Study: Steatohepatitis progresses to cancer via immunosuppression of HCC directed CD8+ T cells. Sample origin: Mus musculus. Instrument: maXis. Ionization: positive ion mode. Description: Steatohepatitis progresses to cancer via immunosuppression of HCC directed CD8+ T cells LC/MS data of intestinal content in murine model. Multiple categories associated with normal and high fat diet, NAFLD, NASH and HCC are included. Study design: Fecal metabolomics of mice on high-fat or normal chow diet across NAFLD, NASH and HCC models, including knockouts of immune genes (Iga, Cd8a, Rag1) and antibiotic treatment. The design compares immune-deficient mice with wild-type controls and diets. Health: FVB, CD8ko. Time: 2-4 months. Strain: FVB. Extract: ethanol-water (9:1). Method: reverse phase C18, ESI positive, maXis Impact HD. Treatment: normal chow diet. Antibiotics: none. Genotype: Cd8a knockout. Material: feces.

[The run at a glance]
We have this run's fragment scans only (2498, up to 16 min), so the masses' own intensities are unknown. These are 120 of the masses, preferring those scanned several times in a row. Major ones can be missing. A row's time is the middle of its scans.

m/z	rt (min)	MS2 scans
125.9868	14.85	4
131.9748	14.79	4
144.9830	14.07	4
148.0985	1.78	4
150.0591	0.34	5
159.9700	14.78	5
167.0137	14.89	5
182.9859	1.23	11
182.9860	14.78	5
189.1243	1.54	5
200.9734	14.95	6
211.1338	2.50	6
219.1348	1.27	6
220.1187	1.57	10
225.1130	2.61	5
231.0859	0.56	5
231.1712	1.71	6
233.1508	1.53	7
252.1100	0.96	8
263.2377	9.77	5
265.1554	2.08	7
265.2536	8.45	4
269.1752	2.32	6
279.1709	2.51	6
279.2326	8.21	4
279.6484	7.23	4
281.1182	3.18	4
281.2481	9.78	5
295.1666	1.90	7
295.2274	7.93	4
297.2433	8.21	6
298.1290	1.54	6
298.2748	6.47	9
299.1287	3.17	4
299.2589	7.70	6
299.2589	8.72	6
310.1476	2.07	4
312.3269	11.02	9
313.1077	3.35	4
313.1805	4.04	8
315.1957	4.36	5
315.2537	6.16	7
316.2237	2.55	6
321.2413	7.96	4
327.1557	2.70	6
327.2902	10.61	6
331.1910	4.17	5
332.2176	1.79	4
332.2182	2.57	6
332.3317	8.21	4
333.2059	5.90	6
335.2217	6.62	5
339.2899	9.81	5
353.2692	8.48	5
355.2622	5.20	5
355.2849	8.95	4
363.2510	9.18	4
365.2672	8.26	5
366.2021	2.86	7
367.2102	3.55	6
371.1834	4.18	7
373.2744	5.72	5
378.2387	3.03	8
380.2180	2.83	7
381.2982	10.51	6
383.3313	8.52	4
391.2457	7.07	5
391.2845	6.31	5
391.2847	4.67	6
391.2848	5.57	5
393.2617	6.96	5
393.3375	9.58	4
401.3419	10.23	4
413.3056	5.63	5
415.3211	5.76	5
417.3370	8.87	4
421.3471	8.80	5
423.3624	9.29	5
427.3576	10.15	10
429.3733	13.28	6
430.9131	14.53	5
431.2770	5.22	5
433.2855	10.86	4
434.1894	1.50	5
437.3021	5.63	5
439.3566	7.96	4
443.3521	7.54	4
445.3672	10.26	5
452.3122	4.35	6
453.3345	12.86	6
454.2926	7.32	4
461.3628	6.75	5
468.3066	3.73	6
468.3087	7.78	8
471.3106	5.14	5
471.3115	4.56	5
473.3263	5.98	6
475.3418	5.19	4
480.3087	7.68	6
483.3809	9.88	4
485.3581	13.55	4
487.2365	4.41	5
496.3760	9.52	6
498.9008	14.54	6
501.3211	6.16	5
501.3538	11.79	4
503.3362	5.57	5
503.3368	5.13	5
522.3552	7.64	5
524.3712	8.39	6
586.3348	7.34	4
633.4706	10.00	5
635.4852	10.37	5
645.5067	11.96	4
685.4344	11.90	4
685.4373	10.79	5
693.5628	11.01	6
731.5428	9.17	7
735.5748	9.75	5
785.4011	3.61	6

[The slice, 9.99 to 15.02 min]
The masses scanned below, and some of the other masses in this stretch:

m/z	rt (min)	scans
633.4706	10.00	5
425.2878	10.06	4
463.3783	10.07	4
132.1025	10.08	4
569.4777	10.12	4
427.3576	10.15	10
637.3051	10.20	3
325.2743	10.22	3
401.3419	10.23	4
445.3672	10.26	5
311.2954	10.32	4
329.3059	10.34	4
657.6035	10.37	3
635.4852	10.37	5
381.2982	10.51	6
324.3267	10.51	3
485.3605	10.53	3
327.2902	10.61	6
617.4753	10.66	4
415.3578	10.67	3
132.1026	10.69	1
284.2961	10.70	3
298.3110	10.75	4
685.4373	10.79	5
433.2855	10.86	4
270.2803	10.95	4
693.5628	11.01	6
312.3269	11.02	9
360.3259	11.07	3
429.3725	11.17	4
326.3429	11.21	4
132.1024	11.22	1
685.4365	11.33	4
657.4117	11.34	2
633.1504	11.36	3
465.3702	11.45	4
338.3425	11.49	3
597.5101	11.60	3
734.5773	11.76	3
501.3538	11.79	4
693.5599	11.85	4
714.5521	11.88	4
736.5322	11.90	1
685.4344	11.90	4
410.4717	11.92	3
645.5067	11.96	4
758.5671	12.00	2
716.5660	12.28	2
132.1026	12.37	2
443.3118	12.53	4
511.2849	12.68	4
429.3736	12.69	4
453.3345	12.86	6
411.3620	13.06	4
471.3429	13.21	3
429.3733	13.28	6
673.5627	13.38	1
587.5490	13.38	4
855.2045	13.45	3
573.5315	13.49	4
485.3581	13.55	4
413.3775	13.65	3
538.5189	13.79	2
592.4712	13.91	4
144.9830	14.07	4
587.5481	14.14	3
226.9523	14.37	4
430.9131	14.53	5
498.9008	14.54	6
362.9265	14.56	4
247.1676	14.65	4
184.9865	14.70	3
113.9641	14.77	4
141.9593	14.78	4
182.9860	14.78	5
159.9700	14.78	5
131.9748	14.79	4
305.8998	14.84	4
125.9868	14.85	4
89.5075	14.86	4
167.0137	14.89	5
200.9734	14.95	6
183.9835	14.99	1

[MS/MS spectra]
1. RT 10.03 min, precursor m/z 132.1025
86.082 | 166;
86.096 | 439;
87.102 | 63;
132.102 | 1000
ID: Ion C6H14NO2+, likely [M+H]+ of C6H13NO2; structure open. (p = 0.96). Class: Carboxylic acids and derivatives.
Fragment ions: m/z 86.096 C5H12N+ loss of CH2O2; m/z 132.102 C6H14NO2+ precursor

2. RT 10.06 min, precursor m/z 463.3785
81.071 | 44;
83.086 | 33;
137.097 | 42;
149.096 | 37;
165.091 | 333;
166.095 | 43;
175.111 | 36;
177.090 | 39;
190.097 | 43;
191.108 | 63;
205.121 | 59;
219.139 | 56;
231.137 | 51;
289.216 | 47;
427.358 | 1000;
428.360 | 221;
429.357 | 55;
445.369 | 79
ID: Composition C29H51O4+; not identified further. (p = 1.00).
Fragment ions: m/z 81.071 C6H9+; m/z 137.097 C9H13O+; m/z 165.091 C10H13O2+; m/z 191.108 C12H15O2+; m/z 205.121 C13H17O2+; m/z 219.139 C14H19O2+; m/z 231.137 C15H19O2+; m/z 289.216 C19H29O2+; m/z 427.358 C29H47O2+ loss of 2 H2O; m/z 445.369 C29H49O3+ loss of H2O

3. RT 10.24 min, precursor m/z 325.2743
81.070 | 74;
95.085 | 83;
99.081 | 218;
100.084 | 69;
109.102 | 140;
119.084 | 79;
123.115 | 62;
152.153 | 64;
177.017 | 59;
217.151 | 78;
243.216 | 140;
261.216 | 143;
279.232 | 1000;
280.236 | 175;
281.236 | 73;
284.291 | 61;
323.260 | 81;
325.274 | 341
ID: Composition C20H37O3+; not identified further. (p = 0.92).
Fragment ions: m/z 81.070 C6H9+; m/z 95.085 C7H11+; m/z 99.081 C6H11O+; m/z 109.102 C8H13+; m/z 279.232 C18H31O2+ loss of C2H6O; m/z 325.274 C20H37O3+ precursor

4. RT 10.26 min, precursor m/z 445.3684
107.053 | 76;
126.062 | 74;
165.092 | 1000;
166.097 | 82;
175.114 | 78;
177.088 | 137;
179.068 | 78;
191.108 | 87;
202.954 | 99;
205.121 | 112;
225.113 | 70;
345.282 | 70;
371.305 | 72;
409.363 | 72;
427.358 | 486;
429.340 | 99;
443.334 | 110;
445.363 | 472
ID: Composition C29H49O3+; not identified further. (p = 0.97). Class: Prenol lipids.
Fragment ions: m/z 165.092 C10H13O2+; m/z 175.114 C12H15O+; m/z 191.108 C12H15O2+; m/z 205.121 C13H17O2+; m/z 345.282 C23H37O2+; m/z 427.358 C29H47O2+ loss of H2O; m/z 429.340 C28H45O3+ loss of CH4; m/z 445.363 C29H49O3+ precursor

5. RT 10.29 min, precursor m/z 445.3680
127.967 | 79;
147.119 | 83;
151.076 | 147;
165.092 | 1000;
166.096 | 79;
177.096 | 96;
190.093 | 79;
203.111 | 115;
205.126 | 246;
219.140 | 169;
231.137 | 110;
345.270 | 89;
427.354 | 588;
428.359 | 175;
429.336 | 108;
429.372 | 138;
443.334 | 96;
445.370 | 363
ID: Composition C29H49O3+; not identified further. (p = 0.91).
Fragment ions: m/z 151.076 C9H11O2+; m/z 165.092 C10H13O2+; m/z 219.140 C14H19O2+; m/z 231.137 C15H19O2+; m/z 429.336 C28H45O3+ loss of CH4; m/z 445.370 C29H49O3+ precursor

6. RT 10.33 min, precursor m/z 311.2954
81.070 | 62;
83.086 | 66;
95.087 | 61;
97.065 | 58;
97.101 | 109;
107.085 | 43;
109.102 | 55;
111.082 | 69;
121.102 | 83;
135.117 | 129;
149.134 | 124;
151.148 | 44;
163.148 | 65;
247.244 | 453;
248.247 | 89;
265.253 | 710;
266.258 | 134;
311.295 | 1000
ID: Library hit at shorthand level: FA 18:1 ethyl ester | C20H38O2 | [M+H]+. Double-bond position and branching are not determined.
Fragment ions: m/z 81.070 C6H9+; m/z 83.086 C6H11+; m/z 95.087 C7H11+; m/z 97.065 C6H9O+; m/z 97.101 C7H13+; m/z 107.085 C8H11+; m/z 109.102 C8H13+; m/z 111.082 C7H11O+; m/z 121.102 C9H13+; m/z 135.117 C10H15+; m/z 151.148 C11H19+; m/z 163.148 C12H19+; m/z 247.244 C18H31+; m/z 265.253 C18H33O+ loss of C2H6O; m/z 311.295 C20H39O2+ precursor

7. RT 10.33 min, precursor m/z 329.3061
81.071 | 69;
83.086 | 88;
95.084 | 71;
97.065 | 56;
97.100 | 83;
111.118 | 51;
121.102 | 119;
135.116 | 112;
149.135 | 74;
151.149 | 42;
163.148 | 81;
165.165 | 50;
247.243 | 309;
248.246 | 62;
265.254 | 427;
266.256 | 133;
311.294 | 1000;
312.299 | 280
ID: Level 3: related to the [M+H]+ ion of Methyl 12-hydroxyoctadecanoate, CCCCCCC(O)CCCCCCCCCCC(=O)OC, with +CH2 (+14.0157 Da). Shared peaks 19, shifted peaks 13. So [M+H]+ of C20H40O3. Most simply one more CH2 (methylated form or homolog), position undetermined. Treat the relationship as a lead only.
Fragment ions: m/z 81.071 C6H9+; m/z 83.086 C6H11+; m/z 97.065 C6H9O+; m/z 111.118 C8H15+; m/z 121.102 C9H13+; m/z 135.116 C10H15+; m/z 151.149 C11H19+; m/z 163.148 C12H19+; m/z 165.165 C12H21+; m/z 247.243 C18H31+; m/z 265.254 C18H33O+; m/z 311.294 C20H39O2+ loss of H2O

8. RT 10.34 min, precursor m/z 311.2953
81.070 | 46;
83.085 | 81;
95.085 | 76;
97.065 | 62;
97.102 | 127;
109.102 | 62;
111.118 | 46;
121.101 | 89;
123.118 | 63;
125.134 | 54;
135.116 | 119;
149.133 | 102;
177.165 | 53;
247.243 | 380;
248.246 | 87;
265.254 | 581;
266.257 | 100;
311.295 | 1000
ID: Comes out with scan 7, and together they fit one molecule, C20H40O3, as [M+H]+ there and [M+H-H2O]+ here. From this scan alone: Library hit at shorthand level: FA 18:1 ethyl ester | C20H38O2 | [M+H]+. Belongs to fatty acid ester.
Fragment ions: m/z 81.070 C6H9+; m/z 83.085 C6H11+; m/z 95.085 C7H11+; m/z 97.065 C6H9O+; m/z 97.102 C7H13+; m/z 109.102 C8H13+; m/z 111.118 C8H15+; m/z 121.101 C9H13+; m/z 123.118 C9H15+; m/z 125.134 C9H17+; m/z 135.116 C10H15+; m/z 149.133 C11H17+; m/z 247.243 C18H31+; m/z 265.254 C18H33O+ loss of C2H6O; m/z 311.295 C20H39O2+ precursor

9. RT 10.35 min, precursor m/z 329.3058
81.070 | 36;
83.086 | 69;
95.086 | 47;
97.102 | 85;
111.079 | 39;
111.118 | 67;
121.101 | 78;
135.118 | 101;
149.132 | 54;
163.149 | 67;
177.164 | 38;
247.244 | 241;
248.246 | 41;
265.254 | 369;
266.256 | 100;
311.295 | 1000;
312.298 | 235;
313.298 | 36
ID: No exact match. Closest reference: Methyl 12-hydroxyoctadecanoate, CCCCCCC(O)CCCCCCCCCCC(=O)OC ([M+H]+ 315.2894), shifted by +14.0157 (+CH2). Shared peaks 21, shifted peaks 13. Ion C20H41O3+, neutral C20H40O3. Probably one more CH2 (methylated form or homolog); the site is not known. The formula is firmer than the structure.
Fragment ions: m/z 81.070 C6H9+; m/z 83.086 C6H11+; m/z 95.086 C7H11+; m/z 97.102 C7H13+; m/z 111.079 C7H11O+; m/z 111.118 C8H15+; m/z 121.101 C9H13+; m/z 135.118 C10H15+; m/z 149.132 C11H17+; m/z 163.149 C12H19+; m/z 177.164 C13H21+; m/z 247.244 C18H31+; m/z 265.254 C18H33O+; m/z 311.295 C20H39O2+ loss of H2O

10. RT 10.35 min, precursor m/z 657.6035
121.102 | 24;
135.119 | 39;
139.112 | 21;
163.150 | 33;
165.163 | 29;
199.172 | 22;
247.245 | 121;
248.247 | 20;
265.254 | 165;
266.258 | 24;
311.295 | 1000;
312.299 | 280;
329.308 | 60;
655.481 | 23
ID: Comes out with scan 7, and the two masses fit one molecule, C20H40O3, as [M+H]+ there and [2M+H]+ here. The ion is then C40H81O6+.
Fragment ions: m/z 265.254 C18H33O+; m/z 311.295 C20H39O2+; m/z 329.308 C20H41O3+

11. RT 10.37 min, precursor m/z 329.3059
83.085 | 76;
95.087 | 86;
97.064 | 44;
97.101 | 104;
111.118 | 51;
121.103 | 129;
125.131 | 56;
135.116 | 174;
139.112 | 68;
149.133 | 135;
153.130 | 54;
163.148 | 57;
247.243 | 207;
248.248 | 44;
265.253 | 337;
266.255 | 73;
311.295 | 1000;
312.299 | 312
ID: Ion C20H41O3+, likely [M+H]+ of C20H40O3; structure open. (p = 0.99).
Fragment ions: m/z 83.085 C6H11+; m/z 95.087 C7H11+; m/z 97.064 C6H9O+; m/z 97.101 C7H13+; m/z 111.118 C8H15+; m/z 121.103 C9H13+; m/z 125.131 C9H17+; m/z 135.116 C10H15+; m/z 139.112 C9H15O+; m/z 149.133 C11H17+; m/z 163.148 C12H19+; m/z 247.243 C18H31+; m/z 265.253 C18H33O+; m/z 311.295 C20H39O2+ loss of H2O
Candidates for C20H40O3 [M+H]+, with the chance of each: ethyl 12-hydroxyoctadecanoate, CCCCCCC(O)CCCCCCCCCCC(=O)OCC 0.09; ethyl 10-hydroxyoctadecanoate, CCCCCCCCC(O)CCCCCCCCC(=O)OCC 0.07; ethyl 9-hydroxyoctadecanoate, CCCCCCCCCC(O)CCCCCCCC(=O)OCC 0.06; none of these 0.78

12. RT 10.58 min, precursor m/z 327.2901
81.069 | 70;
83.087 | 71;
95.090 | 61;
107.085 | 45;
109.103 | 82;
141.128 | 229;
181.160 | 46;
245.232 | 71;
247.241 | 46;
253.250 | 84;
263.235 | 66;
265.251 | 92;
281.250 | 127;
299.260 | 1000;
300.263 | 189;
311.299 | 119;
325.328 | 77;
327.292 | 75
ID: Ion C20H39O3+, likely [M+H]+ of C20H38O3; structure open. (p = 0.95).
Fragment ions: m/z 81.069 C6H9+; m/z 83.087 C6H11+; m/z 107.085 C8H11+; m/z 141.128 C9H17O+; m/z 181.160 C12H21O+; m/z 247.241 C18H31+; m/z 265.251 C18H33O+ loss of C2H6O2; m/z 281.250 C18H33O2+ loss of C2H6O; m/z 299.260 C18H35O3+ loss of C2H4; m/z 327.292 C20H39O3+ precursor
Candidates for C20H38O3 [M+H]+, with the chance of each: ethyl 10-oxooctadecanoate, CCCCCCCCC(=O)CCCCCCCCC(=O)OCC 0.25; none of these 0.75

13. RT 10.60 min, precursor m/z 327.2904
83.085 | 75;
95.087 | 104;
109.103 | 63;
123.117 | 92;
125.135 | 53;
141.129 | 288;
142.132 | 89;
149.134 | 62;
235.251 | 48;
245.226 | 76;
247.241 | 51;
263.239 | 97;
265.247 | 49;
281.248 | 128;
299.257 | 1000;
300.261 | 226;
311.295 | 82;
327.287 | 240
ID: Ion C20H39O3+, likely [M+H]+ of C20H38O3; structure open. (p = 0.96).
Fragment ions: m/z 83.085 C6H11+; m/z 123.117 C9H15+; m/z 141.129 C9H17O+; m/z 245.226 C18H29+; m/z 247.241 C18H31+; m/z 263.239 C18H31O+; m/z 281.248 C18H33O2+ loss of C2H6O; m/z 299.257 C18H35O3+ loss of C2H4; m/z 327.287 C20H39O3+ precursor
Candidates for C20H38O3 [M+H]+, with the chance of each: ethyl 10-oxooctadecanoate, CCCCCCCCC(=O)CCCCCCCCC(=O)OCC 0.25; none of these 0.75

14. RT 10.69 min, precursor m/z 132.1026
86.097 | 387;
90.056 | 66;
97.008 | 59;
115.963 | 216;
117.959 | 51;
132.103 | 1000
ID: Ion C6H14NO2+, likely [M+H]+ of C6H13NO2; structure open. (p = 0.91). Class: Carboxylic acids and derivatives.
Fragment ions: m/z 86.097 C5H12N+ loss of CH2O2; m/z 90.056 C3H8NO2+ loss of C3H6; m/z 132.103 C6H14NO2+ precursor
Candidates for C6H13NO2 [M+H]+, with the chance of each: Leucine, CC(C)CC(N)C(=O)O 0.37; Isoleucine, CCC(C)C(N)C(=O)O 0.05; none of these 0.58

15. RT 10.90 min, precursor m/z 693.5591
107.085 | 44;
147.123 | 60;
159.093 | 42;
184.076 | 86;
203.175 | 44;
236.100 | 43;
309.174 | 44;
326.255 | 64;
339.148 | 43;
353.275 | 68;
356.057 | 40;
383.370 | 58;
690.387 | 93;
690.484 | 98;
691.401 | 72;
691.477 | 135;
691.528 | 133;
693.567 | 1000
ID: Low-mass fragments fit 147.123 C5H15N4O+.

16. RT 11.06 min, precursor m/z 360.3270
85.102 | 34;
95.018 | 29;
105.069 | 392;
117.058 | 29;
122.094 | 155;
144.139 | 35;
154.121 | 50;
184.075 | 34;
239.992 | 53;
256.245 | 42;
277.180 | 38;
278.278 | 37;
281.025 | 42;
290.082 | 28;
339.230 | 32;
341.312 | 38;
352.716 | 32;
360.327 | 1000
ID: Composition C24H42NO+; not identified further. (p = 0.98).
Fragment ions: m/z 85.102 C6H13+; m/z 105.069 C8H9+; m/z 144.139 C8H18NO+; m/z 360.327 C24H42NO+ precursor

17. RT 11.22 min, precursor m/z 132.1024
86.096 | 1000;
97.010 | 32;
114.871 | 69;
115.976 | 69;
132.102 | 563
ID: Ion C6H14NO2+, likely [M+H]+ of C6H13NO2; structure open. (p = 0.97). Class: Carboxylic acids and derivatives.
Fragment ions: m/z 86.096 C5H12N+ loss of CH2O2; m/z 132.102 C6H14NO2+ precursor
Candidates for C6H13NO2 [M+H]+, with the chance of each: Leucine, CC(C)CC(N)C(=O)O 0.37; none of these 0.63

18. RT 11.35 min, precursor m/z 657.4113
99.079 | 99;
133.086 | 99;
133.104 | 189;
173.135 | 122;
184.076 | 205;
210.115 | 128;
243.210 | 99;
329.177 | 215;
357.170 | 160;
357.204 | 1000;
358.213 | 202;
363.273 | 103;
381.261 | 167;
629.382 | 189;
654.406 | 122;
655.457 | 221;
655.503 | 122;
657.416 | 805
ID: Losses from the precursor: C2H4 to 629.382.

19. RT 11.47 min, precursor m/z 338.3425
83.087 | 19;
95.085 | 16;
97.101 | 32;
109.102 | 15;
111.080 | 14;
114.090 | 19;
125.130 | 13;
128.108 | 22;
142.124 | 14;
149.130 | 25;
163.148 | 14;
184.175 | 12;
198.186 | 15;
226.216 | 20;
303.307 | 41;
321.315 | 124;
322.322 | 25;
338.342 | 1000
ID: Composition C22H44NO+; not identified further. (p = 1.00). Class: Fatty Acyls.
Fragment ions: m/z 83.087 C6H11+; m/z 95.085 C7H11+; m/z 97.101 C7H13+; m/z 109.102 C8H13+; m/z 111.080 C7H11O+; m/z 114.090 C6H12NO+; m/z 128.108 C7H14NO+; m/z 142.124 C8H16NO+; m/z 163.148 C12H19+; m/z 198.186 C12H24NO+; m/z 226.216 C14H28NO+; m/z 303.307 C22H39+ loss of H2O + NH3; m/z 321.315 C22H41O+ loss of NH3; m/z 338.342 C22H44NO+ precursor

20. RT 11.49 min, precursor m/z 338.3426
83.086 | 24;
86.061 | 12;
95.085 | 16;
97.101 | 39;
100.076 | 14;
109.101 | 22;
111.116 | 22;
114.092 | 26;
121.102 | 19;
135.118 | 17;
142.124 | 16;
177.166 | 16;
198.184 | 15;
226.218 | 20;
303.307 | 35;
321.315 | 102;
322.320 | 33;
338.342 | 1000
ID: [M+H]+ of FA 22:1 amide, C22H43NO; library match, given at the level the spectrum supports. Class: fatty acid amide.
Fragment ions: m/z 83.086 C6H11+; m/z 86.061 C4H8NO+; m/z 95.085 C7H11+; m/z 97.101 C7H13+; m/z 100.076 C5H10NO+; m/z 109.101 C8H13+; m/z 111.116 C8H15+; m/z 114.092 C6H12NO+; m/z 121.102 C9H13+; m/z 135.118 C10H15+; m/z 142.124 C8H16NO+; m/z 198.184 C12H24NO+; m/z 226.218 C14H28NO+; m/z 303.307 C22H39+ loss of H2O + NH3; m/z 321.315 C22H41O+ loss of NH3; m/z 338.342 C22H44NO+ precursor

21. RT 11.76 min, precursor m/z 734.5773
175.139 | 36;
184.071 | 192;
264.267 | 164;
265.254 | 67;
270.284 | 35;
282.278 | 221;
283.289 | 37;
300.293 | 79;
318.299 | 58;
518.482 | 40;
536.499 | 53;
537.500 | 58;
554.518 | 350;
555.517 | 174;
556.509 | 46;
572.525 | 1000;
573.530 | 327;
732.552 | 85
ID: Ion C40H80NO10+, likely [M+H]+ of C40H79NO10; structure open. (p = 0.97). Class: Sphingolipids.
Fragment ions: m/z 264.267 C18H34N+; m/z 265.254 C18H33O+; m/z 282.278 C18H36NO+; m/z 318.299 C18H40NO3+; m/z 518.482 C30H64NO5+; m/z 537.500 C38H65O+; m/z 554.518 C34H68NO4+; m/z 555.517 C38H67O2+; m/z 556.509 C37H66NO2+; m/z 572.525 C34H70NO5+

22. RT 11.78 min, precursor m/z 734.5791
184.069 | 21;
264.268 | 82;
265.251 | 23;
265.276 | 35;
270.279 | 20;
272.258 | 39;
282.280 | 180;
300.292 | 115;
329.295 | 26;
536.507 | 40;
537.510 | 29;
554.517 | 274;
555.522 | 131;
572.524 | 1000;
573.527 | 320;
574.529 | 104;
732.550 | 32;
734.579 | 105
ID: Ion C40H80NO10+, likely [M+H]+ of C40H79NO10; structure open. (p = 0.98). Class: Sphingolipids.
Fragment ions: m/z 264.268 C18H34N+; m/z 282.280 C18H36NO+; m/z 300.292 C18H38NO2+; m/z 554.517 C34H68NO4+; m/z 572.524 C34H70NO5+; m/z 734.579 C40H80NO10+ precursor

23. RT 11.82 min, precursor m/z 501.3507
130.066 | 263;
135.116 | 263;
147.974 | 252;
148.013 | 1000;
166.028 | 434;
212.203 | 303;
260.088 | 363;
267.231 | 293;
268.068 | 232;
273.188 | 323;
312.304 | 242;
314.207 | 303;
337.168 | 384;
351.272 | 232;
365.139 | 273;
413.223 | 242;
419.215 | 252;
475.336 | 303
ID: Best ion formula, uncertain: C29H50NaO5+. Another ion of the same compound would help confirm this.

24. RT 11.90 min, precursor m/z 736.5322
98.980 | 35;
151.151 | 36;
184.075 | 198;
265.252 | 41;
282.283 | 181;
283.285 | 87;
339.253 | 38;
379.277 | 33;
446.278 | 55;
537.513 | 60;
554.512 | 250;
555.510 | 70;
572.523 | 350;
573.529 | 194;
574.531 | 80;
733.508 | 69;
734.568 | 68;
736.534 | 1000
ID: ether phosphatidylcholine; PC O-34:6; C42H74NO7P; [M+H]+.
Fragment ions: m/z 265.252 C18H33O+; m/z 339.253 C20H35O4+; m/z 736.534 C42H75NO7P+ precursor

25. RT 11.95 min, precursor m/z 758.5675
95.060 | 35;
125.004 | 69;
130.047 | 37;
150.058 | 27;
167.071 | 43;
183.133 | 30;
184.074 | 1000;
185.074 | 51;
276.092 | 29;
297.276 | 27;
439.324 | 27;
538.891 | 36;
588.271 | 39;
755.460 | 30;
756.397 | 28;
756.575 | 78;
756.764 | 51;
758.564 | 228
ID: PC 34:2, C42H80NO8P, [M+H]+; phosphatidylcholine by its class-specific fragments. Sum composition; the individual chains are not resolved.
Fragment ions: m/z 167.071 C9H11O3+; m/z 184.074 C5H15NO4P+; m/z 758.564 C42H81NO8P+ precursor

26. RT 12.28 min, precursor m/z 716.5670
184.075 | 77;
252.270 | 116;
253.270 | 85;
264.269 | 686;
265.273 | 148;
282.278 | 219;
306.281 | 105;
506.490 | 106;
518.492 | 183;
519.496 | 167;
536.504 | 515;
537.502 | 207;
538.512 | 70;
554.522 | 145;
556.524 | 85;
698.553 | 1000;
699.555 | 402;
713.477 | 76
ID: Ion C40H78NO9+, likely [M+H]+ of C40H77NO9; structure open. (p = 0.92). Class: Sphingolipids.
Fragment ions: m/z 184.075 C12H10NO+; m/z 252.270 C17H34N+; m/z 264.269 C18H34N+; m/z 282.278 C18H36NO+; m/z 306.281 C20H36NO+; m/z 506.490 C33H64NO2+; m/z 518.492 C34H64NO2+; m/z 519.496 C38H63+; m/z 536.504 C34H66NO3+; m/z 537.502 C38H65O+; m/z 698.553 C40H76NO8+ loss of H2O

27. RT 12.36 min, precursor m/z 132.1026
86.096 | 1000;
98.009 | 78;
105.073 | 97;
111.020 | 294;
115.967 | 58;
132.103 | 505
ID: Ion C6H14NO2+, likely [M+H]+ of C6H13NO2; structure open. (p = 0.94). Class: Carboxylic acids and derivatives.
Fragment ions: m/z 86.096 C5H12N+ loss of CH2O2; m/z 132.103 C6H14NO2+ precursor

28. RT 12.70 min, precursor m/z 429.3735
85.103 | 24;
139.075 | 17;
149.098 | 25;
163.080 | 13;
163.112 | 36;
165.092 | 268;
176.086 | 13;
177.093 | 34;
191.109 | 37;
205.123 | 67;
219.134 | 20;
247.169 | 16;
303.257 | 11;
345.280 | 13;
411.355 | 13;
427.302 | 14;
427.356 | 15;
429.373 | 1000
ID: Composition C29H49O2+; not identified further. (p = 0.98).
Fragment ions: m/z 139.075 C8H11O2+; m/z 163.112 C11H15O+; m/z 165.092 C10H13O2+; m/z 177.093 C11H13O2+; m/z 191.109 C12H15O2+; m/z 205.123 C13H17O2+; m/z 247.169 C16H23O2+; m/z 345.280 C23H37O2+ loss of C6H12; m/z 429.373 C29H49O2+ precursor
Candidates for C29H48O2 [M+H]+, with the chance of each: Cc1c(C)c2c(c(C)c1O)CCC(C)(C=CCC(C)CCCC(C)CCCC(C)C)O2 0.26; none of these 0.74

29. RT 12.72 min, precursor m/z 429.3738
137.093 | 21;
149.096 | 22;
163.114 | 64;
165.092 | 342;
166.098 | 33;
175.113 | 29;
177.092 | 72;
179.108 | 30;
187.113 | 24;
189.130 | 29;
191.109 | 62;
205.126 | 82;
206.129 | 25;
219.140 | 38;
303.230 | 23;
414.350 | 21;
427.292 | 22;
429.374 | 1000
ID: Composition C29H49O2+; not identified further. (p = 0.98). Class: Prenol lipids.
Fragment ions: m/z 149.096 C10H13O+; m/z 165.092 C10H13O2+; m/z 175.113 C12H15O+; m/z 177.092 C11H13O2+; m/z 179.108 C11H15O2+; m/z 187.113 C13H15O+; m/z 219.140 C14H19O2+; m/z 303.230 C20H31O2+; m/z 429.374 C29H49O2+ precursor
Candidates for C29H48O2 [M+H]+, with the chance of each: Cc1c(C)c2c(c(C)c1O)CCC(C)(C=CCC(C)CCCC(C)CCCC(C)C)O2 0.26; none of these 0.74

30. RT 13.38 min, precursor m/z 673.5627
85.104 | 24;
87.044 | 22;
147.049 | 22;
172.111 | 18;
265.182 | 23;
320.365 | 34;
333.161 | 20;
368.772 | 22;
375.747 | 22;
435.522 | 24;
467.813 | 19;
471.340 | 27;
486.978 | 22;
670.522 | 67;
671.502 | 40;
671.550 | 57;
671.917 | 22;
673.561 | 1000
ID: Low-mass fragments fit 87.044 C4H7O2+.

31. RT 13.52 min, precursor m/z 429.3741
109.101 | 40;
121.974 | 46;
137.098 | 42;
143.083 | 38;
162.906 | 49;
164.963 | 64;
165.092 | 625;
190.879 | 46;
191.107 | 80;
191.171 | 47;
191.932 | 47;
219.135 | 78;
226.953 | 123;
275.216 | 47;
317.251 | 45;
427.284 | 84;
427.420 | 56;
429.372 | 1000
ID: Composition C29H49O2+; not identified further. (p = 0.97).
Fragment ions: m/z 109.101 C8H13+; m/z 165.092 C10H13O2+; m/z 191.107 C12H15O2+; m/z 429.372 C29H49O2+ precursor

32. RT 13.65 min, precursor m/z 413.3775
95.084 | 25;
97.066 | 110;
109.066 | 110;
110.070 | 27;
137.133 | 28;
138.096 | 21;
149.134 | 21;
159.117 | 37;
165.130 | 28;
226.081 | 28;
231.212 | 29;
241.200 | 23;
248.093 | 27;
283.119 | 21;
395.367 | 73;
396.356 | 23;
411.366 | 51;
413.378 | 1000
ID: Composition C29H49O+; not identified further. (p = 0.93). Class: Steroids and steroid derivatives.
Fragment ions: m/z 97.066 C6H9O+; m/z 109.066 C7H9O+; m/z 137.133 C10H17+; m/z 149.134 C11H17+; m/z 159.117 C12H15+; m/z 231.212 C17H27+; m/z 395.367 C29H47+ loss of H2O; m/z 413.378 C29H49O+ precursor

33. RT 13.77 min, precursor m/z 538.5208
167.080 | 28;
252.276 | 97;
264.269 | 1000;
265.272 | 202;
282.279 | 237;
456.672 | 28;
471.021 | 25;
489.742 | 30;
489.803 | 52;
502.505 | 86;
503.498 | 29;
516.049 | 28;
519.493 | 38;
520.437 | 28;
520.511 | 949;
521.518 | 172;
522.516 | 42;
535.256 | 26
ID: Lipid: Cer 18:1;O2/16:0 (C34H67NO3, [M+H]+).
Fragment ions: m/z 264.269 C18H34N+; m/z 282.279 C18H36NO+; m/z 520.511 C34H66NO2+ loss of H2O

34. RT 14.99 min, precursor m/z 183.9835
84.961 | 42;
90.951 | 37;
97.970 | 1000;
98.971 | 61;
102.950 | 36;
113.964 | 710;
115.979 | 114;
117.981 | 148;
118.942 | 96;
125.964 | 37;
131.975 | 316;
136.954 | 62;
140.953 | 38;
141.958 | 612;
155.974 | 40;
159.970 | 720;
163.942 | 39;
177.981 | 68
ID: Reads as inorganic or metal-containing ion. (p = 0.80)

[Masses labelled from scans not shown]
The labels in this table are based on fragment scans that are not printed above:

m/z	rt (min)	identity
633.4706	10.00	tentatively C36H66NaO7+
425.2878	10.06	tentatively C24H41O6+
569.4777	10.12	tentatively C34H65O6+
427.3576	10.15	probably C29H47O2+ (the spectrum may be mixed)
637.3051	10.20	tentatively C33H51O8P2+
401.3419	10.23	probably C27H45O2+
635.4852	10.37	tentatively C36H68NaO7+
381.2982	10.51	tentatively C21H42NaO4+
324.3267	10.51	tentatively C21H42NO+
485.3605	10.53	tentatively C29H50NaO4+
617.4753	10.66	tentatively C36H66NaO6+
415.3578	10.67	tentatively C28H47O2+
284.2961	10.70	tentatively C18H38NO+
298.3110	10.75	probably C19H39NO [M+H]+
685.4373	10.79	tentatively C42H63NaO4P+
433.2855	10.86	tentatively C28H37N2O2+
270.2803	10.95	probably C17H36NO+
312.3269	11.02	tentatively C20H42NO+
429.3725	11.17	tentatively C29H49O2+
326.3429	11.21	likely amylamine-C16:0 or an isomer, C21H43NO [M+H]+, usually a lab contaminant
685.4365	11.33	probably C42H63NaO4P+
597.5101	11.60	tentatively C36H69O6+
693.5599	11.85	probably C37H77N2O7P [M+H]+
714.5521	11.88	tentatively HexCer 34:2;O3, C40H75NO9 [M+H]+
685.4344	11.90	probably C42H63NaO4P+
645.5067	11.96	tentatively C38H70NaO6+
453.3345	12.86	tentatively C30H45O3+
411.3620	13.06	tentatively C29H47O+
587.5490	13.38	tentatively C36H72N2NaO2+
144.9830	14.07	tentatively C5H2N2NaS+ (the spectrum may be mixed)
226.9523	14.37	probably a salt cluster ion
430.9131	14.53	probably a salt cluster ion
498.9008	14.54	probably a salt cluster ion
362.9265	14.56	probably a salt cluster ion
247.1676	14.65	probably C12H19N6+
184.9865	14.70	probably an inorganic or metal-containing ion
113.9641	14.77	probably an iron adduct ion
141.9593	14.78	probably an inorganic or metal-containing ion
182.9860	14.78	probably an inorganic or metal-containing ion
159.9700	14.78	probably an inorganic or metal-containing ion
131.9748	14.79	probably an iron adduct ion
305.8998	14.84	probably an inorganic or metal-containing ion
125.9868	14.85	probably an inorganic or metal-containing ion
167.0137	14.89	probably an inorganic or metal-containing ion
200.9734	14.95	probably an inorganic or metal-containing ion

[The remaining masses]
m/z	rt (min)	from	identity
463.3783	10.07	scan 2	C29H51O4+
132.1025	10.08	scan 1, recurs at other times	probably C6H13NO2 [M+H]+ (perhaps background, or a peak's tail)
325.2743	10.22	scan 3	C20H37O3+
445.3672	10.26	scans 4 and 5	C29H49O3+
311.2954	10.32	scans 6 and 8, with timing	putatively FA 18:1 ethyl ester, C20H38O2 [M+H]+, though it may just be [M+H-H2O]+ of the molecule that gives 329.3059 (C20H40O3)
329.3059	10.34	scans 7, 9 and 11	probably C20H40O3 [M+H]+
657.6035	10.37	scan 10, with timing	probably [2M+H]+ of the molecule that gives 329.3059 (C20H40O3)
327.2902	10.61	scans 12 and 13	probably C20H38O3 [M+H]+
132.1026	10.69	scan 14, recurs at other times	probably C6H13NO2 [M+H]+ (perhaps background, or a peak's tail)
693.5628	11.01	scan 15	unlabelled
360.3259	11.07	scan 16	C24H42NO+
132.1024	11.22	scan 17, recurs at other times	probably C6H13NO2 [M+H]+ (perhaps background, or a peak's tail)
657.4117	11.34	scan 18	unlabelled
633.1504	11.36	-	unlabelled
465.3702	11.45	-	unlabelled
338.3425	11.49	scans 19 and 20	putatively FA 22:1 amide, C22H43NO [M+H]+, usually a lab contaminant
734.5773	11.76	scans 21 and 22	probably C40H79NO10 [M+H]+
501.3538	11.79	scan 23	tentatively C29H50NaO5+
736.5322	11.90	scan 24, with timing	PC O-34:6, C42H74NO7P [M+H]+, though it may just be [M+Na]+ of the molecule that gives 714.5521 (tentatively HexCer 34:2;O3)
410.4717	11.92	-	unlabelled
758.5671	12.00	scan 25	PC 34:2, C42H80NO8P [M+H]+
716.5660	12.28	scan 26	probably C40H77NO9 [M+H]+
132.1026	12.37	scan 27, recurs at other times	probably C6H13NO2 [M+H]+ (perhaps background, or a peak's tail)
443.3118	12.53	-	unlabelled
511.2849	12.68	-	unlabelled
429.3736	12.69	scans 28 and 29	C29H49O2+
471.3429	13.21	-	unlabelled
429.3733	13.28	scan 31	C29H49O2+
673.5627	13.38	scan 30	unlabelled
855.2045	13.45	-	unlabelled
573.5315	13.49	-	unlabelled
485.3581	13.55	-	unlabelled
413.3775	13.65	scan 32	C29H49O+
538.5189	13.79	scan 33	Cer 18:1;O2/16:0, C34H67NO3 [M+H]+
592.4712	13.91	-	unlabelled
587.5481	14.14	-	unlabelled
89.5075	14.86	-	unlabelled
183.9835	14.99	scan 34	probably an inorganic or metal-containing ion

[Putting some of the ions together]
- At 10.34 min, 2 masses probably come from one molecule, C20H40O3: 329.3059 [M+H]+ and 657.6035 [2M+H]+.